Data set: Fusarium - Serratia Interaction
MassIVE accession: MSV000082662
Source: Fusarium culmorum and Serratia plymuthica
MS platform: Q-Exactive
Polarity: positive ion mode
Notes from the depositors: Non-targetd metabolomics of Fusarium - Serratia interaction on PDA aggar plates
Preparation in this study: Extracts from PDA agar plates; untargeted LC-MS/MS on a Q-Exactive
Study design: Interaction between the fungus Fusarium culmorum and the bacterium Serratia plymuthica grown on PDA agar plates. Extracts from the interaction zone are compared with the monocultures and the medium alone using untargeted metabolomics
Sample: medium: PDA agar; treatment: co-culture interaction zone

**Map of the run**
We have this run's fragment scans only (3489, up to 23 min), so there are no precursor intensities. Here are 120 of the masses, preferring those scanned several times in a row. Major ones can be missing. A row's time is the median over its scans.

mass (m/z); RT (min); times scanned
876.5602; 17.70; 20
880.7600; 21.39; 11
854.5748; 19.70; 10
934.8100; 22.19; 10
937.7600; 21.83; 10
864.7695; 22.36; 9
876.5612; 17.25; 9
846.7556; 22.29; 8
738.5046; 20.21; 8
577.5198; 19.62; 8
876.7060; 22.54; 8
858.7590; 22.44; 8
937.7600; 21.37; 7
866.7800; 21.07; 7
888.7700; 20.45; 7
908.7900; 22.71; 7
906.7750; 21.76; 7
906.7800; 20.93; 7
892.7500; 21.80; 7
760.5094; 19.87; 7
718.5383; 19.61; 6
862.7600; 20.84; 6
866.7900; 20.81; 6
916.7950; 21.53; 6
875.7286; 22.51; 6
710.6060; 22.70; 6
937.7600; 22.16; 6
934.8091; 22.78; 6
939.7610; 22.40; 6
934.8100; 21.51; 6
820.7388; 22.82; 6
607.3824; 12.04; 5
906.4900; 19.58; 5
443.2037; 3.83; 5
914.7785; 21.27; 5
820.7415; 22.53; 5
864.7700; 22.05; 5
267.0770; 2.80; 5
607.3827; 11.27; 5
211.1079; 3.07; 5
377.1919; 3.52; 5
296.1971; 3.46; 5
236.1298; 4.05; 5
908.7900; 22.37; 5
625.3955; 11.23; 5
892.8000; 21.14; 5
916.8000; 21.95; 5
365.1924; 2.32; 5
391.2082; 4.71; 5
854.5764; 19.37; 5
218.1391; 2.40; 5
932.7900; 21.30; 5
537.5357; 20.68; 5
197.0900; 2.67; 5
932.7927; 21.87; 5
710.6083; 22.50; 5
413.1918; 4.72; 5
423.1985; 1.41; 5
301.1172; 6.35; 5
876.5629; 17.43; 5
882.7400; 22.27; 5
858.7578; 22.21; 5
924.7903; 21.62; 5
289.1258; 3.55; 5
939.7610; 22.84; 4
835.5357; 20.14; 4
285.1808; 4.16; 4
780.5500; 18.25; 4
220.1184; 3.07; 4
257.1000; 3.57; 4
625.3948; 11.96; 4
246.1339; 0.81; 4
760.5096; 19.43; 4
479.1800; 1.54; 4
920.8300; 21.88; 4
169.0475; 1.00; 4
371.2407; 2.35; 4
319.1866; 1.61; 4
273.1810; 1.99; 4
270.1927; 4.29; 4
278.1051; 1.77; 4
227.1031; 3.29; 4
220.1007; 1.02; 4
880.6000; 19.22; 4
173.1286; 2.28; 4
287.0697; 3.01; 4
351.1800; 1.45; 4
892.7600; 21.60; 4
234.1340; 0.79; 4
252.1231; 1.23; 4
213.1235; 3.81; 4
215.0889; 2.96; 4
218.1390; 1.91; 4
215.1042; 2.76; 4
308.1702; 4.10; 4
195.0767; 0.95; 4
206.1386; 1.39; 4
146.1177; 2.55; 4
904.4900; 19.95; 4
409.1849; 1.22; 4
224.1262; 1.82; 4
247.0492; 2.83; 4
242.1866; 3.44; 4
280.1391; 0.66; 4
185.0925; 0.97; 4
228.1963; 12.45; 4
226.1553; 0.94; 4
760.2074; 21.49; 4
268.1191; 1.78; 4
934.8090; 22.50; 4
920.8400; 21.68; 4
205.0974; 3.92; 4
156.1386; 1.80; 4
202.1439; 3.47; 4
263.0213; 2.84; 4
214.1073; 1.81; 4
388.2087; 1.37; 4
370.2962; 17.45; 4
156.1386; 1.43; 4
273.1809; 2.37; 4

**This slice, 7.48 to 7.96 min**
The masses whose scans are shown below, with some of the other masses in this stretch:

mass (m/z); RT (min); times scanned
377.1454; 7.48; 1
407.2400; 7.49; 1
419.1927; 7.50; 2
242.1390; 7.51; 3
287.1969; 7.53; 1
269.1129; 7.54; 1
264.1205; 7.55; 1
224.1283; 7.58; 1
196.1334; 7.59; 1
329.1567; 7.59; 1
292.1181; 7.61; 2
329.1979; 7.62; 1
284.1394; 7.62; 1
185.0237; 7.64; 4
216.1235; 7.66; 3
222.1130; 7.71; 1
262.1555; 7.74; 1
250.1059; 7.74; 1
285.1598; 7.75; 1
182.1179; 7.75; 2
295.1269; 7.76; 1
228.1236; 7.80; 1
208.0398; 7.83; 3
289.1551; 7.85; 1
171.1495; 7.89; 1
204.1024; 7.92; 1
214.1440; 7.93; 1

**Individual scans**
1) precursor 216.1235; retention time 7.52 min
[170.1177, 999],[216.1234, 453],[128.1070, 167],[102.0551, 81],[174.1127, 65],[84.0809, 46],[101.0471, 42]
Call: Ion C10H18NO4+, likely [M+H]+ of C10H17NO4; structure open. (p = 0.97).
Annotated peaks:
  216.1234 = C10H18NO4+ (precursor)
  174.1127 = C8H16NO3+
  170.1177 = C9H16NO2+
  128.1070 = C7H14NO+
  102.0551 = C4H8NO2+
  84.0809 = C5H10N+

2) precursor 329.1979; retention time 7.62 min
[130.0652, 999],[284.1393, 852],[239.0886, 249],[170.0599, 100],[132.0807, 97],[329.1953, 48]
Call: Tentative formulas, best first: C18H25N4O2+ 0.54. Top candidate: [M+H]+ of C18H24N4O2. Under C18H25N4O2+: fragment formulas: 284.1393 C16H18N3O2+, 170.0599 C11H8NO+, 132.0807 C9H10N+, 130.0652 C9H8N+. Losses from the precursor: C2H7N to 284.1393.

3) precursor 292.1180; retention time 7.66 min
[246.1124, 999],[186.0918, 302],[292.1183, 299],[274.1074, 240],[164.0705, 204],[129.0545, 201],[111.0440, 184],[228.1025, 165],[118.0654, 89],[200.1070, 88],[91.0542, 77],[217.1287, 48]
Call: Ion formula C15H18NO5+; adduct and structure open. (p = 1.00).
Annotated peaks:
  292.1183 = C15H18NO5+ (precursor)
  274.1074 = C15H16NO4+
  246.1124 = C14H16NO3+
  228.1025 = C14H14NO2+
  200.1070 = C13H14NO+
  186.0918 = C12H12NO+
  164.0705 = C9H10NO2+
  129.0545 = C6H9O3+
  118.0654 = C8H8N+
  111.0440 = C6H7O2+
  91.0542 = C7H7+

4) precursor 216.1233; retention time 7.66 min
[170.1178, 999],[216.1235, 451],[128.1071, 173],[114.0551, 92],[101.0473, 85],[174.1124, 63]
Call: Ion C10H18NO4+, likely [M+H]+ of C10H17NO4; structure open. (p = 0.97).
Annotated peaks:
  216.1235 = C10H18NO4+ (precursor)
  174.1124 = C8H16NO3+
  170.1178 = C9H16NO2+
  128.1071 = C7H14NO+
  114.0551 = C5H8NO2+

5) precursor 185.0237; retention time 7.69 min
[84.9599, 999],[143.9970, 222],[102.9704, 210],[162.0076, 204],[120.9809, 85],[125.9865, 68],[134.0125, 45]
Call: Likely calcium adduct ion: CaC5H9N2O3+. (p = 0.93)

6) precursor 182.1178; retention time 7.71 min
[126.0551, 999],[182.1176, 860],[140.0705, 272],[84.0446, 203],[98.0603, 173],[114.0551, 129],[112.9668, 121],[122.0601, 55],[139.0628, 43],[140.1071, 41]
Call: Ion C10H16NO2+, likely [M+H]+ of C10H15NO2; structure open. (p = 0.93).
Annotated peaks:
  182.1176 = C10H16NO2+ (precursor)
  140.1071 = C8H14NO+
  140.0705 = C7H10NO2+
  126.0551 = C6H8NO2+
  122.0601 = C7H8NO+
  114.0551 = C5H8NO2+
  98.0603 = C5H8NO+
  84.0446 = C4H6NO+

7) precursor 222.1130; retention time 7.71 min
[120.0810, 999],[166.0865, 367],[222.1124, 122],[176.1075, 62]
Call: Likely 3-phenyl-2-(propanoylamino)propanoic acid, CCC(=O)NC(Cc1ccccc1)C(=O)O (C12H15NO3, [M+H]+). (p = 0.74).
Annotated peaks:
  222.1124 = C12H16NO3+ (precursor)
  176.1075 = C11H14NO+
  166.0865 = C9H12NO2+ (*NC(Cc1ccccc1)C(=O)O)
  120.0810 = C8H10N+ phenylalanine immonium
Structure candidates for C12H15NO3 [M+H]+, most likely first:
  0.74 3-phenyl-2-(propanoylamino)propanoic acid, CCC(=O)NC(Cc1ccccc1)C(=O)O
  0.26 something else

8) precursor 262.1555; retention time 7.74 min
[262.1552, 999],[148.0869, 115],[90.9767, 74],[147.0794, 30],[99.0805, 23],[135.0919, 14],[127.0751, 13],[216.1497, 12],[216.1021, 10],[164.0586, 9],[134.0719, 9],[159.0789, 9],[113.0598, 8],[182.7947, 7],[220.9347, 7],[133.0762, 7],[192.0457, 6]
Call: Ion C14H20N3O2+, likely [M+H]+ of C14H19N3O2; structure open. (p = 0.70).
Annotated peaks:
  262.1552 = C14H20N3O2+ (precursor)
  216.1497 = C13H18N3+
  216.1021 = C13H14NO2+
  148.0869 = C8H10N3+
  147.0794 = C8H9N3+•
  135.0919 = C8H11N2+
  134.0719 = C7H8N3+
  133.0762 = C8H9N2+
  127.0751 = C7H11O2+
  113.0598 = C6H9O2+
  99.0805 = C6H11O+

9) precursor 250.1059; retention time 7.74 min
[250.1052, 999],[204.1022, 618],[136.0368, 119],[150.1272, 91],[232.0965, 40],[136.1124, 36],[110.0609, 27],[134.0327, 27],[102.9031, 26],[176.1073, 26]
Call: Ion formula C11H17NNaO4+; adduct and structure open. Another ion of the same compound would help confirm this.

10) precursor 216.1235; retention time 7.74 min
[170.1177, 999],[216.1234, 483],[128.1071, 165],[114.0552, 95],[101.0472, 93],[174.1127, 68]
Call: Ion C10H18NO4+, likely [M+H]+ of C10H17NO4; structure open. (p = 0.97).
Annotated peaks:
  216.1234 = C10H18NO4+ (precursor)
  174.1127 = C8H16NO3+
  170.1177 = C9H16NO2+
  128.1071 = C7H14NO+
  114.0552 = C5H8NO2+

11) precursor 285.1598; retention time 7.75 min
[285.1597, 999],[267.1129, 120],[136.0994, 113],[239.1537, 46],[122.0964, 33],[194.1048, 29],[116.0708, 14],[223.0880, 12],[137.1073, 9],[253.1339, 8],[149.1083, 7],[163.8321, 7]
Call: Ion C17H21N2O2+, likely [M+H]+ of C17H20N2O2; structure open. (p = 0.80).
Annotated peaks:
  285.1597 = C17H21N2O2+ (precursor)
  253.1339 = C16H17N2O+
  239.1537 = C16H19N2+
  223.0880 = C14H11N2O+
  194.1048 = C10H14N2O2+•
  149.1083 = C9H13N2+
  137.1073 = C8H13N2+
  136.0994 = C8H12N2+•
  122.0964 = C8H12N+
  116.0708 = C5H10NO2+
Structure candidates for C17H20N2O2 [M+H]+, most likely first:
  0.32 2-[4-(dimethylamino)anilino]-3-phenylpropanoic acid, CN(C)c1ccc(NC(Cc2ccccc2)C(=O)O)cc1
  0.68 something else

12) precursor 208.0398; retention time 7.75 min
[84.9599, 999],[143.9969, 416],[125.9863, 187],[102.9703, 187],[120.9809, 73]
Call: Likely calcium adduct ion: CaC7H10N3O2+. (p = 0.80)

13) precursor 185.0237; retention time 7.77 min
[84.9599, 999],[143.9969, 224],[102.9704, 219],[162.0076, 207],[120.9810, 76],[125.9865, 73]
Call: Likely calcium adduct ion: CaC5H9N2O3+. (p = 0.93)

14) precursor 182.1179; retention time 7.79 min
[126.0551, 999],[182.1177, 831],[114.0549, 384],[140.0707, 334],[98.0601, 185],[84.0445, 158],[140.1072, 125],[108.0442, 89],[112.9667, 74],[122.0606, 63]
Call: Ion formula C10H16NO2+; adduct and structure open. (p = 1.00).
Annotated peaks:
  182.1177 = C10H16NO2+ (precursor)
  140.1072 = C8H14NO+
  140.0707 = C7H10NO2+
  126.0551 = C6H8NO2+
  122.0606 = C7H8NO+
  114.0549 = C5H8NO2+
  108.0442 = C6H6NO+
  98.0601 = C5H8NO+
  84.0445 = C4H6NO+

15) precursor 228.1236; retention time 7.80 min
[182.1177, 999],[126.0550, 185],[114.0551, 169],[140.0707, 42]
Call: Ion C11H18NO4+, likely [M+H]+ of C11H17NO4; structure open. (p = 0.98). Likely class: Carboxylic acids and derivatives.
Annotated peaks:
  182.1177 = C10H16NO2+
  140.0707 = C7H10NO2+
  126.0550 = C6H8NO2+
  114.0551 = C5H8NO2+
Structure candidates for C11H17NO4 [M+H]+, most likely first:
  0.15 2-(2,6-dioxopiperidin-1-yl)-4-methylpentanoic acid, CC(C)CC(C(=O)O)N1C(=O)CCCC1=O
  0.14 2-(2,6-dioxopiperidin-1-yl)-3-methylpentanoic acid, CCC(C)C(C(=O)O)N1C(=O)CCCC1=O
  0.08 2-(2,6-dioxopiperidin-1-yl)hexanoic acid, CCCCC(C(=O)O)N1C(=O)CCCC1=O
  0.63 something else

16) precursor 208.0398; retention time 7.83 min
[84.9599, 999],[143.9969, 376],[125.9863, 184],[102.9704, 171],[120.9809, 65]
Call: Likely calcium adduct ion: CaC7H10N3O2+. (p = 0.80)

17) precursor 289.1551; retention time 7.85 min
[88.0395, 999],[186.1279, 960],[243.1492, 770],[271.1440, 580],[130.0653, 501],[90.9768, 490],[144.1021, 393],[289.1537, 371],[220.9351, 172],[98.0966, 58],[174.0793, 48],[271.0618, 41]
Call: Ion C16H21N2O3+, likely [M+H]+ of C16H20N2O3; structure open. (p = 0.98).
Annotated peaks:
  289.1537 = C16H21N2O3+ (precursor)
  271.1440 = C16H19N2O2+
  243.1492 = C15H19N2O+
  186.1279 = C13H16N+
  144.1021 = C7H14NO2+
  130.0653 = C9H8N+
  98.0966 = C6H12N+
  88.0395 = C3H6NO2+
Structure candidates for C16H20N2O3 [M+H]+, most likely first:
  0.17 CC(C)CC(NCC(=O)c1c[nH]c2ccccc12)C(=O)O (in silico)
  0.83 something else

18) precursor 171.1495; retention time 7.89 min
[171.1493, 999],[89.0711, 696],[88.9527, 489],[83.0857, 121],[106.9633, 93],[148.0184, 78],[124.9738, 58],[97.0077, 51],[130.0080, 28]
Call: Ion C9H19N2O+, likely [M+H]+ of C9H18N2O; structure open. A better scan would help confirm this. (p = 0.78).
Annotated peaks:
  171.1493 = C9H19N2O+ (precursor)
  89.0711 = C3H9N2O+
  83.0857 = C6H11+

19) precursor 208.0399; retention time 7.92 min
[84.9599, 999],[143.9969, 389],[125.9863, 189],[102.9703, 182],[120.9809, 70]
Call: Likely calcium adduct ion: CaC7H10N3O2+. (p = 0.80)

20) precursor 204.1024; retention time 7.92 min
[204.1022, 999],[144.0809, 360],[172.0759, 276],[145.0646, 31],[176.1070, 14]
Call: Ion formula C12H14NO2+; adduct and structure open. (p = 1.00).
Annotated peaks:
  204.1022 = C12H14NO2+ (precursor)
  176.1070 = C11H14NO+
  172.0759 = C11H10NO+
  145.0646 = C10H9O+
  144.0809 = C10H10N+

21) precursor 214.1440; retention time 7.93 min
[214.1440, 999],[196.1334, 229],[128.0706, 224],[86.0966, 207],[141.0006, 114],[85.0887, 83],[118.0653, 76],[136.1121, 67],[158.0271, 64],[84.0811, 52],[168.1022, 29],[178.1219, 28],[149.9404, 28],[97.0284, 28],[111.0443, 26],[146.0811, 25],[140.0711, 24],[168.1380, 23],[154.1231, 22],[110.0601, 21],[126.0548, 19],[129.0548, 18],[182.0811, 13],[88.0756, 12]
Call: Ion C11H20NO3+, likely [M+H]+ of C11H19NO3; structure open. (p = 0.74).
Annotated peaks:
  214.1440 = C11H20NO3+ (precursor)
  196.1334 = C11H18NO2+
  178.1219 = C11H16NO+
  168.1380 = C10H18NO+
  168.1022 = C9H14NO2+
  154.1231 = C9H16NO+
  146.0811 = C6H12NO3+
  140.0711 = C7H10NO2+
  136.1121 = C9H14N+
  129.0548 = C6H9O3+
  128.0706 = C6H10NO2+
  126.0548 = C6H8NO2+
  118.0653 = C8H8N+
  111.0443 = C6H7O2+
  110.0601 = C6H8NO+
  97.0284 = C5H5O2+
  88.0756 = C4H10NO+
  86.0966 = C5H12N+
  84.0811 = C5H10N+

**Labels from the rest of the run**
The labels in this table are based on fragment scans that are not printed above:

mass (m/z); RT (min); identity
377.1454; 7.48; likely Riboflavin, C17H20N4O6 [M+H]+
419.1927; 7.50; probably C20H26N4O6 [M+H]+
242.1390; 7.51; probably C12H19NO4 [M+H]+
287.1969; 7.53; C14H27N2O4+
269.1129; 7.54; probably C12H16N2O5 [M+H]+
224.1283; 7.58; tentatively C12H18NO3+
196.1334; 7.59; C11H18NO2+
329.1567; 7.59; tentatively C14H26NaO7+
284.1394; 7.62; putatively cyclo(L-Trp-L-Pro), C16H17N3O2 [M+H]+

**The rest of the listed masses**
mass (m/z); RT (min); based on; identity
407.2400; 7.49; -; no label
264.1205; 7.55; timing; probably [M+Na]+ of the molecule that gives 242.1390 (C12H19NO4)
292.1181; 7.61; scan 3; C15H18NO5+
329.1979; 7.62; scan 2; no label
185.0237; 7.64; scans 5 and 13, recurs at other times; probably a calcium adduct ion (perhaps background, or a peak's tail)
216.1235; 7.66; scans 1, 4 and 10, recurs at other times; probably C10H17NO4 [M+H]+ (perhaps background, or a peak's tail)
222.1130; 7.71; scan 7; likely 3-phenyl-2-(propanoylamino)propanoic acid, C12H15NO3 [M+H]+
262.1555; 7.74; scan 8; probably C14H19N3O2 [M+H]+
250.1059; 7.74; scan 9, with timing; probably [M+Na]+ of the molecule that gives 228.1236 (C11H17NO4)
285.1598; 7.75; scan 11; probably C17H20N2O2 [M+H]+
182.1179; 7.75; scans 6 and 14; probably C10H15NO2 [M+H]+
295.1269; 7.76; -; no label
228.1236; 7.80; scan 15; probably C11H17NO4 [M+H]+
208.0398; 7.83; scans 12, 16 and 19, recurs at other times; probably a calcium adduct ion (perhaps background, or a peak's tail)
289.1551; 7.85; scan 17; probably C16H20N2O3 [M+H]+
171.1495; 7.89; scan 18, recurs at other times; probably C9H18N2O [M+H]+ (perhaps background, or a peak's tail)
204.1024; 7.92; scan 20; C12H14NO2+
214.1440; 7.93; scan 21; probably C11H19NO3 [M+H]+

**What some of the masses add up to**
- At 7.51 min, 2 masses probably come from one molecule, C12H19NO4: 242.1390 [M+H]+ and 264.1205 [M+Na]+.
- At 7.80 min, 2 masses probably come from one molecule, C11H17NO4: 228.1236 [M+H]+ and 250.1059 [M+Na]+.